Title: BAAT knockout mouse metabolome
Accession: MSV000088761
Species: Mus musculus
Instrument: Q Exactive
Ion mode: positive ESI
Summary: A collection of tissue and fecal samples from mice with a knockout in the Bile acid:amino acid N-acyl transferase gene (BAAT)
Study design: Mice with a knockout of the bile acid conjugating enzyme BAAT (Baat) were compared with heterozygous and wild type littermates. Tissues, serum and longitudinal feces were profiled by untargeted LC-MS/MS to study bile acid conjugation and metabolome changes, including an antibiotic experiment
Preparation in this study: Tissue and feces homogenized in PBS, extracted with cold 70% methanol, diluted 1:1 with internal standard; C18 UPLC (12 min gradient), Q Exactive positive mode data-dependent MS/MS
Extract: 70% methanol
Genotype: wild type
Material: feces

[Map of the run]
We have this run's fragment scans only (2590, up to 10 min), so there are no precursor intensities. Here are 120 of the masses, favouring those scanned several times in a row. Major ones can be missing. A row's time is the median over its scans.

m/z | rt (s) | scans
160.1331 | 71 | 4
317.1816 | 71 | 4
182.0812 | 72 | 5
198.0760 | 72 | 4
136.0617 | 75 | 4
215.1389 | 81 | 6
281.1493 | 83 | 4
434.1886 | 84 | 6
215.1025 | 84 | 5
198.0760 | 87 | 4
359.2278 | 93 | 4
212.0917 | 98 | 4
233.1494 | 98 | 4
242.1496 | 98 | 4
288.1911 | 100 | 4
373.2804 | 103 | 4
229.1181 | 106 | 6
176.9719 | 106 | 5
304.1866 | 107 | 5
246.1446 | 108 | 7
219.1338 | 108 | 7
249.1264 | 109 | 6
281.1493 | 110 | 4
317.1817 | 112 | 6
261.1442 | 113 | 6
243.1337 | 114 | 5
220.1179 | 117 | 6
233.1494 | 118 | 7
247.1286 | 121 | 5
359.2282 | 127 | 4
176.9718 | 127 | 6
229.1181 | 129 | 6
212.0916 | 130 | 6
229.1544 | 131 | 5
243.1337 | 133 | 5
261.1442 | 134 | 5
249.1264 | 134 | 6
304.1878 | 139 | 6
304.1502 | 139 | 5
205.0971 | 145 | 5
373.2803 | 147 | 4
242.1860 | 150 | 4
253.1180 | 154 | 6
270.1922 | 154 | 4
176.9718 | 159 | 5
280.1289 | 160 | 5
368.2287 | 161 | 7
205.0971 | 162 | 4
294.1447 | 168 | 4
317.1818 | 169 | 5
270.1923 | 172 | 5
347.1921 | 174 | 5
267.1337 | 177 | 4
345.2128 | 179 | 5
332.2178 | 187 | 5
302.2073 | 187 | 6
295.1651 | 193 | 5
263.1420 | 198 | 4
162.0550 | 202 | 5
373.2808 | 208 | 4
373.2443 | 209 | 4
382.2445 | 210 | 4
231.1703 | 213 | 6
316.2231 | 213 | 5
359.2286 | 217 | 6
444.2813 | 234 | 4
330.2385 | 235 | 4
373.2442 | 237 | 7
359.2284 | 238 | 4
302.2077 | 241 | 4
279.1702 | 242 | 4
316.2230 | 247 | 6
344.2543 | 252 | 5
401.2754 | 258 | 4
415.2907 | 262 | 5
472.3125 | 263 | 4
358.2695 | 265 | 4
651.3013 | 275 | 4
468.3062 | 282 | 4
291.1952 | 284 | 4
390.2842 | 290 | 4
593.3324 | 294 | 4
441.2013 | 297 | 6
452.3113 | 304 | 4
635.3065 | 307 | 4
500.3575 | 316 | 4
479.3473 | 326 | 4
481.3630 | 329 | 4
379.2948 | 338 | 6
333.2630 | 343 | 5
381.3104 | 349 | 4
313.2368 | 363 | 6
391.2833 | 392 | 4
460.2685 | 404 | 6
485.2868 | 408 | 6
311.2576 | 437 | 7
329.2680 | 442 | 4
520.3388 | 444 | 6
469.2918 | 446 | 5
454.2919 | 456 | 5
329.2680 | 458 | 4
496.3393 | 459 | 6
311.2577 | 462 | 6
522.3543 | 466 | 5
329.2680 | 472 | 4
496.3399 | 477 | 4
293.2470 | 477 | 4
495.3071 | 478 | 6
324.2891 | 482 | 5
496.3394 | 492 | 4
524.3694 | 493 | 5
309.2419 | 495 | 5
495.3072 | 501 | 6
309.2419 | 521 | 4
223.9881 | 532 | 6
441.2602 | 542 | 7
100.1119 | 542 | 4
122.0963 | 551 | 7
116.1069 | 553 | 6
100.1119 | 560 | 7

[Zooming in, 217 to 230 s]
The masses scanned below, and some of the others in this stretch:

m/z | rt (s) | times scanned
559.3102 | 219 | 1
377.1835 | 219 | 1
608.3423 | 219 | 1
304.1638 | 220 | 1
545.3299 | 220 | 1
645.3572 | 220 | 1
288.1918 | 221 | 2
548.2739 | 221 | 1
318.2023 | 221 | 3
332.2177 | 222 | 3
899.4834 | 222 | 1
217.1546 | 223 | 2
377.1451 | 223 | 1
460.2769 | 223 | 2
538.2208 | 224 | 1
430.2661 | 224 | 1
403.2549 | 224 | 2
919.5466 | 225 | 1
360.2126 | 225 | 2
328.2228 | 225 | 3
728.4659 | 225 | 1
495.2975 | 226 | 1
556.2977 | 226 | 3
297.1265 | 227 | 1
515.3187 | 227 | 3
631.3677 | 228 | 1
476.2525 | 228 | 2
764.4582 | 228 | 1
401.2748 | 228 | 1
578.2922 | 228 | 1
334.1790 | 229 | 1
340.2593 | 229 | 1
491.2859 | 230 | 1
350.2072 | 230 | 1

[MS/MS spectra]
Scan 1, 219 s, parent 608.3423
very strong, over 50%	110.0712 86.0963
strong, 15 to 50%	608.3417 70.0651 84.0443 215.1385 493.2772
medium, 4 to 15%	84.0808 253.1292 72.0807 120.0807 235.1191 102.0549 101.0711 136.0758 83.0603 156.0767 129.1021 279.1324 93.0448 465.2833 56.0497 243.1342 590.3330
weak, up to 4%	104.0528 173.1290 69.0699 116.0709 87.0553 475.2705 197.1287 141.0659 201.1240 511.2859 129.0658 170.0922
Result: Small ions: 156.0767 C6H10N3O2+, 136.0758 C8H10NO+, 129.1021 C6H13N2O+, 120.0807 C8H10N+, 110.0712 C5H8N3+, 102.0549 C4H8NO2+, 101.0711 C4H9N2O+, 86.0963 C5H12N+, 84.0808 C5H10N+, 84.0443 C4H6NO+, 83.0603 C4H7N2+, 72.0807 C4H10N+, 70.0651 C4H8N+. Possible markers: 110.0712 (histidine immonium), 86.0963 (leucine or isoleucine immonium), 84.0443 (glutamate or glutamine fragment).

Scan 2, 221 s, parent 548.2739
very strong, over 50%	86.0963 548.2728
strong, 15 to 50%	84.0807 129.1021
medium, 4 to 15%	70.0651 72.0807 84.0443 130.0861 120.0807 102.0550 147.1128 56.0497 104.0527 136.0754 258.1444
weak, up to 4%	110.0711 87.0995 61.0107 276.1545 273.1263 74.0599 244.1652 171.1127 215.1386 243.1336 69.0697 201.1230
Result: Small ions: 147.1128 C6H15N2O2+, 130.0861 C6H12NO2+, 129.1021 C6H13N2O+, 120.0807 C8H10N+, 102.0550 C4H8NO2+, 86.0963 C5H12N+, 84.0807 C5H10N+, 84.0443 C4H6NO+, 72.0807 C4H10N+, 70.0651 C4H8N+, 56.0497 C3H6N+. Possible markers: 86.0963 (leucine or isoleucine immonium), 84.0807 (lysine or pipecolate immonium). Formula candidates: C31H38N3O6+ 0.18.

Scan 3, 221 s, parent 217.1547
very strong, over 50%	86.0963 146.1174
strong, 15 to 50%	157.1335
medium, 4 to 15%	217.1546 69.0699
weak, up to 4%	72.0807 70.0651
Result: Ion C10H21N2O3+, likely [M+H]+ of C10H20N2O3; structure open. Class: Carboxylic acids and derivatives.
Peak assignments: 217.1546: C10H21N2O3+ precursor | 157.1335: C8H17N2O+ loss of C2H4O2 | 146.1174: C7H16NO2+ loss of C3H5NO | 86.0963: C5H12N+ | 69.0699: C5H9+

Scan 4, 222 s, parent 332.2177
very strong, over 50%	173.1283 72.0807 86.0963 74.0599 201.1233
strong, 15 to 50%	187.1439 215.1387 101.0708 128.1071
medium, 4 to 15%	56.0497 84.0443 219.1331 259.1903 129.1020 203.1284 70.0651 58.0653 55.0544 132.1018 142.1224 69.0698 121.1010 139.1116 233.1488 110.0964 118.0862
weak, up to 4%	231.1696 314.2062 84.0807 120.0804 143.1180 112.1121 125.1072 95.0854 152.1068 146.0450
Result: Ion C15H30N3O5+, likely [M+H]+ of C15H29N3O5; structure open.
Chance of each structure for C15H29N3O5 [M+H]+: Thr-Val-Ile, CCC(C)C(NC(=O)C(NC(=O)C(N)C(C)O)C(C)C)C(=O)O: 21% | Thr-Val-Leu, CC(C)CC(NC(=O)C(NC(=O)C(N)C(C)O)C(C)C)C(=O)O: 17% | something else: 62%
Peak assignments: 259.1903: C14H27O4+ loss of CH3N3O | 233.1488: C10H21N2O4+ loss of C5H9NO | 219.1331: C9H19N2O4+ | 215.1387: C10H19N2O3+ | 201.1233: C9H17N2O3+ | 187.1439: C9H19N2O2+ | 173.1283: C8H17N2O2+ | 142.1224: C8H16NO+ | 139.1116: C9H15O+ | 132.1018: C6H14NO2+ | 129.1020: C6H13N2O+ | 128.1071: C7H14NO+ | 121.1010: C9H13+ | 118.0862: C5H12NO2+ | 110.0964: C7H12N+ | 101.0708: C4H9N2O+ | 86.0963: C5H12N+ | 84.0443: C4H6NO+ | 74.0599: C3H8NO+ | 72.0807: C4H10N+ | 70.0651: C4H8N+ | 69.0698: C5H9+ | 58.0653: C3H8N+ | 56.0497: C3H6N+ | 55.0544: C4H7+

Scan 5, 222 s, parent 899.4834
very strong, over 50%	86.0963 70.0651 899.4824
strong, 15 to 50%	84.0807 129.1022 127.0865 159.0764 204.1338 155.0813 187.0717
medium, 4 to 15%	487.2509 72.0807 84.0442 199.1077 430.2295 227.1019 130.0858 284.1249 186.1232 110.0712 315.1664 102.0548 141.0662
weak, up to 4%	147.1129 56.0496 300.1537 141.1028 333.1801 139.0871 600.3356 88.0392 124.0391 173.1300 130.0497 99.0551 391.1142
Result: Small ions: 159.0764 C6H11N2O3+, 155.0813 C7H11N2O2+, 130.0858 C6H12NO2+, 129.1022 C6H13N2O+, 127.0865 C6H11N2O+, 110.0712 C5H8N3+, 86.0963 C5H12N+, 84.0807 C5H10N+, 84.0442 C4H6NO+, 72.0807 C4H10N+, 70.0651 C4H8N+. Possible markers: 86.0963 (leucine or isoleucine immonium), 84.0807 (lysine or pipecolate immonium), 70.0651 (proline immonium).

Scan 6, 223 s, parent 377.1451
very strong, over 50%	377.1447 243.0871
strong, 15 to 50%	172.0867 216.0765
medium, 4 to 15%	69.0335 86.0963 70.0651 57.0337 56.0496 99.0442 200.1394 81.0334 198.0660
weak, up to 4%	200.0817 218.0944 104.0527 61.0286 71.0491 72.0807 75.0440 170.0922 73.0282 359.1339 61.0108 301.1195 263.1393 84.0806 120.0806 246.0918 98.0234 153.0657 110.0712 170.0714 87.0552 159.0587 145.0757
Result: Level 3: C17H20N4O6 | [M+H]+ | Riboflavin or isomer | O=c1[nH]c(=O)nc2n(CC(O)C(O)C(O)CO)c3cc(C)c(C)cc3nc1-2.
Peak assignments: 377.1447: C17H21N4O6+ precursor | 359.1339: C17H19N4O5+ loss of H2O | 243.0871: C12H11N4O2+ | 216.0765: C11H10N3O2+ | 200.0817: C11H10N3O+ | 198.0660: C11H8N3O+ | 172.0867: C10H10N3+ | 99.0442: C5H7O2+ | 81.0334: C5H5O+ | 75.0440: C3H7O2+ | 73.0282: C3H5O2+ | 71.0491: C4H7O+ | 69.0335: C4H5O+ | 61.0286: C2H5O2+ | 57.0337: C3H5O+

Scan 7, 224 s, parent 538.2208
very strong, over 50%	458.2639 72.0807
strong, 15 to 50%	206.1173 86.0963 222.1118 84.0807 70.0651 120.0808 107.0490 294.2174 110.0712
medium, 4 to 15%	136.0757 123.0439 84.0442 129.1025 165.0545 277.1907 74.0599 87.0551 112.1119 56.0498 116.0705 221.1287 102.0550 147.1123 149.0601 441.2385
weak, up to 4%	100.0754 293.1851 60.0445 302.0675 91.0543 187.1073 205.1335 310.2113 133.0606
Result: Ion C25H36N3O8S+, likely [M+H]+ of C25H35N3O8S; structure open.
Peak assignments: 458.2639: C25H36N3O5+ loss of SO3 | 441.2385: C25H33N2O5+ loss of H3NO3S | 294.2174: C16H28N3O2+ | 277.1907: C16H25N2O2+ | 222.1118: C12H16NO3+ | 221.1287: C12H17N2O2+ | 206.1173: C12H16NO2+ | 165.0545: C9H9O3+ | 149.0601: C9H9O2+ | 147.1123: C6H15N2O2+ | 136.0757: C8H10NO+ | 129.1025: C6H13N2O+ | 123.0439: C7H7O2+ | 120.0808: C8H10N+ | 116.0705: C5H10NO2+ | 112.1119: C7H14N+ | 110.0712: C5H8N3+ | 107.0490: C7H7O+ | 102.0550: C4H8NO2+ | 87.0551: C3H7N2O+ | 86.0963: C5H12N+ | 84.0807: C5H10N+ | 84.0442: C4H6NO+ | 74.0599: C3H8NO+ | 72.0807: C4H10N+ | 70.0651: C4H8N+ | 56.0498: C3H6N+

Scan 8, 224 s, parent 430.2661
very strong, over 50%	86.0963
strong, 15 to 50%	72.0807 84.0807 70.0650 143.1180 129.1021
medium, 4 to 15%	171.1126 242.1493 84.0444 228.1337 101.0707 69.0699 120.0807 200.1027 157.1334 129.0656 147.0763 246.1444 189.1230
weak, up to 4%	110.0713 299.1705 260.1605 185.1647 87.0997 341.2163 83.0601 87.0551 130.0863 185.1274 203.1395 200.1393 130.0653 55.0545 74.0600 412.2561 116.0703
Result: Composition C19H36N5O6+; not identified further. This ion alone may not settle the call.
Peak assignments: 246.1444: C10H20N3O4+ | 242.1493: C11H20N3O3+ | 228.1337: C10H18N3O3+ | 200.1027: C8H14N3O3+ | 189.1230: C8H17N2O3+ | 171.1126: C8H15N2O2+ | 157.1334: C8H17N2O+ | 147.0763: C5H11N2O3+ | 143.1180: C7H15N2O+ | 129.1021: C6H13N2O+ | 129.0656: C5H9N2O2+ | 120.0807: C8H10N+ | 101.0707: C4H9N2O+ | 86.0963: C5H12N+ | 84.0807: C5H10N+ | 84.0444: C4H6NO+ | 72.0807: C4H10N+ | 70.0650: C4H8N+ | 69.0699: C5H9+

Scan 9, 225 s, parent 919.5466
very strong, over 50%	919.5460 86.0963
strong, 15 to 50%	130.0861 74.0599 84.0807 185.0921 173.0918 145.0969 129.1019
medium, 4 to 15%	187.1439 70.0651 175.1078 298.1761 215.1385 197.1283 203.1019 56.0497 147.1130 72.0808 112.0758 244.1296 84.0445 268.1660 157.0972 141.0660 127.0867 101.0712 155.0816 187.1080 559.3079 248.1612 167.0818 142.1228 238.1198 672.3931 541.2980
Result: Best ion formula, uncertain: C40H75N10O14+. This ion alone may not settle the call.
Peak assignments: 919.5460: C40H75N10O14+ precursor | 268.1660: C13H22N3O3+ | 248.1612: C11H18N7+ | 215.1385: C10H19N2O3+ | 203.1019: C8H15N2O4+ | 197.1283: C10H17N2O2+ | 187.1439: C9H19N2O2+ | 187.1080: C8H15N2O3+ | 185.0921: C8H13N2O3+ | 175.1078: C7H15N2O3+ | 173.0918: C7H13N2O3+ | 167.0818: C8H11N2O2+ | 157.0972: C7H13N2O2+ | 155.0816: C7H11N2O2+ | 147.1130: C6H15N2O2+ | 145.0969: C6H13N2O2+ | 142.1228: C8H16NO+ | 141.0660: C6H9N2O2+ | 130.0861: C6H12NO2+ | 129.1019: C6H13N2O+ | 127.0867: C6H11N2O+ | 112.0758: C6H10NO+ | 101.0712: C4H9N2O+ | 86.0963: C5H12N+ | 84.0807: C5H10N+ | 84.0445: C4H6NO+ | 74.0599: C3H8NO+ | 72.0808: C4H10N+ | 70.0651: C4H8N+ | 56.0497: C3H6N+

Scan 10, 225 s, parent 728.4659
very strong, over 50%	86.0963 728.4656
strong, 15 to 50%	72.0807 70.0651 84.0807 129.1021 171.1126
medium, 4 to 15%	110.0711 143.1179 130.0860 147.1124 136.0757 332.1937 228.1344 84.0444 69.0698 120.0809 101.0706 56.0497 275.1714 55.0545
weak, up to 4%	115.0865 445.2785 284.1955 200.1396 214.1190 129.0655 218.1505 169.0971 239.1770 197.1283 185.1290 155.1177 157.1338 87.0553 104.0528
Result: Small ions: 171.1126 C8H15N2O2+, 147.1124 C6H15N2O2+, 143.1179 C7H15N2O+, 136.0757 C8H10NO+, 130.0860 C6H12NO2+, 129.1021 C6H13N2O+, 120.0809 C8H10N+, 110.0711 C5H8N3+, 86.0963 C5H12N+, 84.0807 C5H10N+, 84.0444 C4H6NO+, 72.0807 C4H10N+, 70.0651 C4H8N+, 69.0698 C5H9+. Possible markers: 86.0963 (leucine or isoleucine immonium), 84.0807 (lysine or pipecolate immonium), 70.0651 (proline immonium).

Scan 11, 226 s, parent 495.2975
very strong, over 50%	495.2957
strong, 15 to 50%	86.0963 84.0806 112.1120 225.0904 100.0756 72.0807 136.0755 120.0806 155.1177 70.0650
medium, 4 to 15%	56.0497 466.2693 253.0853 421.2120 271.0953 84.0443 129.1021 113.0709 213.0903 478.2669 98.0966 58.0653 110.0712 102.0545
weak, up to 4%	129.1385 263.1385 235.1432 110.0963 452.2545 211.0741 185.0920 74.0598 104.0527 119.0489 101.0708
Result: Ion C28H39N4O4+, likely [M+H]+ of C28H38N4O4; structure open.
Chance of each structure for C28H38N4O4 [M+H]+: O=C1CC2NCCCNCCCCN(CCCN1)C(=O)CCc1ccc(O)c(c1)Oc1ccc2cc1 (in silico): 17% | O=C1CC2NCCCNCCCCN(CCCN1)C(=O)C(Cc1ccc(O)cc1)c1cc2ccc1O (in silico): 3% | something else: 80%
Peak assignments: 495.2957: C28H39N4O4+ precursor | 466.2693: C27H36N3O4+ loss of CH3N | 452.2545: C26H34N3O4+ loss of C2H5N | 421.2120: C25H29N2O4+ loss of C3H10N2 | 271.0953: C16H15O4+ | 263.1385: C14H19N2O3+ | 253.0853: C16H13O3+ | 235.1432: C13H19N2O2+ | 225.0904: C15H13O2+ | 213.0903: C14H13O2+ | 185.0920: C8H13N2O3+ | 155.1177: C8H15N2O+ | 136.0755: C8H10NO+ | 129.1385: C7H17N2+ | 129.1021: C6H13N2O+ | 120.0806: C8H10N+ | 119.0489: C8H7O+ | 113.0709: C5H9N2O+ | 112.1120: C7H14N+ | 110.0963: C7H12N+ | 110.0712: C5H8N3+ | 102.0545: C4H8NO2+ | 101.0708: C4H9N2O+ | 100.0756: C5H10NO+ | 98.0966: C6H12N+ | 86.0963: C5H12N+ | 84.0806: C5H10N+ | 84.0443: C4H6NO+ | 74.0598: C3H8NO+ | 72.0807: C4H10N+ | 70.0650: C4H8N+ | 58.0653: C3H8N+ | 56.0497: C3H6N+

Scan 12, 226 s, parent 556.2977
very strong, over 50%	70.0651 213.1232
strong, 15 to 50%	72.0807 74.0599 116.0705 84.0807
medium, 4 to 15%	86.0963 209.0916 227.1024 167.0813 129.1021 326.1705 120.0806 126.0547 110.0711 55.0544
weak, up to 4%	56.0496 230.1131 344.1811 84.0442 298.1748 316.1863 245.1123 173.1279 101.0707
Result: Ion C25H42N5O9+, likely [M+H]+ of C25H41N5O9; structure open. Class: Polypeptides.
Chance of each structure for C25H41N5O9 [M+H]+: CC(=O)NC(C(=O)NC(C(=O)NC(C(=O)N1CCCC1C(=O)N1CCCC1C(=O)O)C(C)C)C(C)O)C(C)O (in silico): 20% | something else: 80%
Peak assignments: 326.1705: C15H24N3O5+ | 227.1024: C10H15N2O4+ | 213.1232: C10H17N2O3+ | 209.0916: C10H13N2O3+ | 167.0813: C8H11N2O2+ | 129.1021: C6H13N2O+ | 126.0547: C6H8NO2+ | 120.0806: C8H10N+ | 116.0705: C5H10NO2+ | 110.0711: C5H8N3+ | 86.0963: C5H12N+ | 84.0807: C5H10N+ | 74.0599: C3H8NO+ | 72.0807: C4H10N+ | 70.0651: C4H8N+ | 55.0544: C4H7+

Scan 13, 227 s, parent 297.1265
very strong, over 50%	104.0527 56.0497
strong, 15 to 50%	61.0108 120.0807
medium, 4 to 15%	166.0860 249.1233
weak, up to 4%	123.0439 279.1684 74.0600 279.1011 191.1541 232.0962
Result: Putatively H-Met-Phe-OH (C14H20N2O3S, [M+H]+): CSCCC(N)C(=O)NC(Cc1ccccc1)C(=O)O Stereochemistry is not determined.
Peak assignments: 249.1233: C13H17N2O3+ loss of CH4S | 232.0962: C13H14NO3+ | 166.0860: C9H12NO2+ from *NC(Cc1ccccc1)C(=O)O | 120.0807: C8H10N+ phenylalanine immonium | 104.0527: C4H10NS+ from *C(N)CCSC | 74.0600: C3H8NO+ | 61.0108: C2H5S+ | 56.0497: C3H6N+

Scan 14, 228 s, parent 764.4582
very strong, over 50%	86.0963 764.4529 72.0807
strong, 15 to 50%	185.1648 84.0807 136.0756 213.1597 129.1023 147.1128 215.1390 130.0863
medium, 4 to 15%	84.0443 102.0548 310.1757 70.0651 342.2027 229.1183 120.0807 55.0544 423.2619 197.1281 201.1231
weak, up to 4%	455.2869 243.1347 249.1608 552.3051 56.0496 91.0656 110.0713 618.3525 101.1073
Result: Small ions: 147.1128 C6H15N2O2+, 136.0756 C8H10NO+, 130.0863 C6H12NO2+, 129.1023 C6H13N2O+, 120.0807 C8H10N+, 102.0548 C4H8NO2+, 86.0963 C5H12N+, 84.0807 C5H10N+, 84.0443 C4H6NO+, 72.0807 C4H10N+, 70.0651 C4H8N+, 55.0544 C4H7+. Possible markers: 136.0756 (tyrosine immonium), 86.0963 (leucine or isoleucine immonium), 84.0807 (lysine or pipecolate immonium).

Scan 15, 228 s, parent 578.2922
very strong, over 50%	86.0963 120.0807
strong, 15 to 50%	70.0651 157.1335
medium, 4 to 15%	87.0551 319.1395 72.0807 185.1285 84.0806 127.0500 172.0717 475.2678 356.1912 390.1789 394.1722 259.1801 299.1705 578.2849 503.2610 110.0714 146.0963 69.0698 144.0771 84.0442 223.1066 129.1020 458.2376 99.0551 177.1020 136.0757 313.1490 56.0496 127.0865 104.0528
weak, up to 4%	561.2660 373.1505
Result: Ion C26H40N7O8+, likely [M+H]+ of C26H39N7O8; structure open.
Peak assignments: 503.2610: C24H35N6O6+ loss of C2H5NO2 | 458.2376: C23H32N5O5+ | 394.1722: C17H24N5O6+ | 356.1912: C15H26N5O5+ | 259.1801: C16H23N2O+ | 223.1066: C11H15N2O3+ | 185.1285: C9H17N2O2+ | 177.1020: C10H13N2O+ | 172.0717: C6H10N3O3+ | 157.1335: C8H17N2O+ | 146.0963: C10H12N+ | 144.0771: C5H10N3O2+ | 136.0757: C8H10NO+ | 129.1020: C6H13N2O+ | 127.0865: C6H11N2O+ | 127.0500: C5H7N2O2+ | 120.0807: C8H10N+ | 110.0714: C5H8N3+ | 99.0551: C4H7N2O+ | 87.0551: C3H7N2O+ | 86.0963: C5H12N+ | 84.0806: C5H10N+ | 84.0442: C4H6NO+ | 72.0807: C4H10N+ | 70.0651: C4H8N+ | 69.0698: C5H9+ | 56.0496: C3H6N+

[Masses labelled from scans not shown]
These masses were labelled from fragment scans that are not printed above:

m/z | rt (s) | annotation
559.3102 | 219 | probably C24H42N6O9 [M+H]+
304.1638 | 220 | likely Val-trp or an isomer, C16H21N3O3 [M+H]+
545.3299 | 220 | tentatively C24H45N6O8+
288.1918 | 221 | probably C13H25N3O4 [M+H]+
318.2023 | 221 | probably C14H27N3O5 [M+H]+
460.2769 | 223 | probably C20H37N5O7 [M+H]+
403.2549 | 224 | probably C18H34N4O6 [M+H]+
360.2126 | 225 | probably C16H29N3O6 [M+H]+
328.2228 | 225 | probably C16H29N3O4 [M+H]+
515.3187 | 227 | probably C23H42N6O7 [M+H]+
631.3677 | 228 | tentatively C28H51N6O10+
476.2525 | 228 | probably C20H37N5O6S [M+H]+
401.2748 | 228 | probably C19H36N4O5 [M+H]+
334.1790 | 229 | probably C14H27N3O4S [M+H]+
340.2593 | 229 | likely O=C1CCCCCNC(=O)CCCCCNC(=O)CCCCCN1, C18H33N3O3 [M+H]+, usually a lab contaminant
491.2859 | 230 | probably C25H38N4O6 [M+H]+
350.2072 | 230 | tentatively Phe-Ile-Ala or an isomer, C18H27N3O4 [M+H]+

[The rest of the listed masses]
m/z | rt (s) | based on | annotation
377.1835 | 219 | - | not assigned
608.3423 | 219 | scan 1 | not assigned
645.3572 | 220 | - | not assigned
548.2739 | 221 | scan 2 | not assigned
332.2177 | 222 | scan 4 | probably C15H29N3O5 [M+H]+
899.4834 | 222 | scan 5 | not assigned
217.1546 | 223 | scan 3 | probably C10H20N2O3 [M+H]+
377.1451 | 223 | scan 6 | tentatively Riboflavin or an isomer, C17H20N4O6 [M+H]+
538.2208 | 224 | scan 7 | probably C25H35N3O8S [M+H]+
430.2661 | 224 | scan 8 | probably C19H36N5O6+
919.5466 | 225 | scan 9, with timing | probably [2M+H]+ of the molecule that gives 460.2769 (C20H37N5O7)
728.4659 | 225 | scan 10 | not assigned
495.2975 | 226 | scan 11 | probably C28H38N4O4 [M+H]+
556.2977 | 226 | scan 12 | probably C25H41N5O9 [M+H]+
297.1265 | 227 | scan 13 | putatively H-Met-Phe-OH, C14H20N2O3S [M+H]+
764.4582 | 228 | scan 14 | not assigned
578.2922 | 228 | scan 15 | probably C26H39N7O8 [M+H]+

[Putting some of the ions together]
- At 223 s, 2 masses probably come from one molecule, C20H37N5O7: 460.2769 [M+H]+ and 919.5466 [2M+H]+.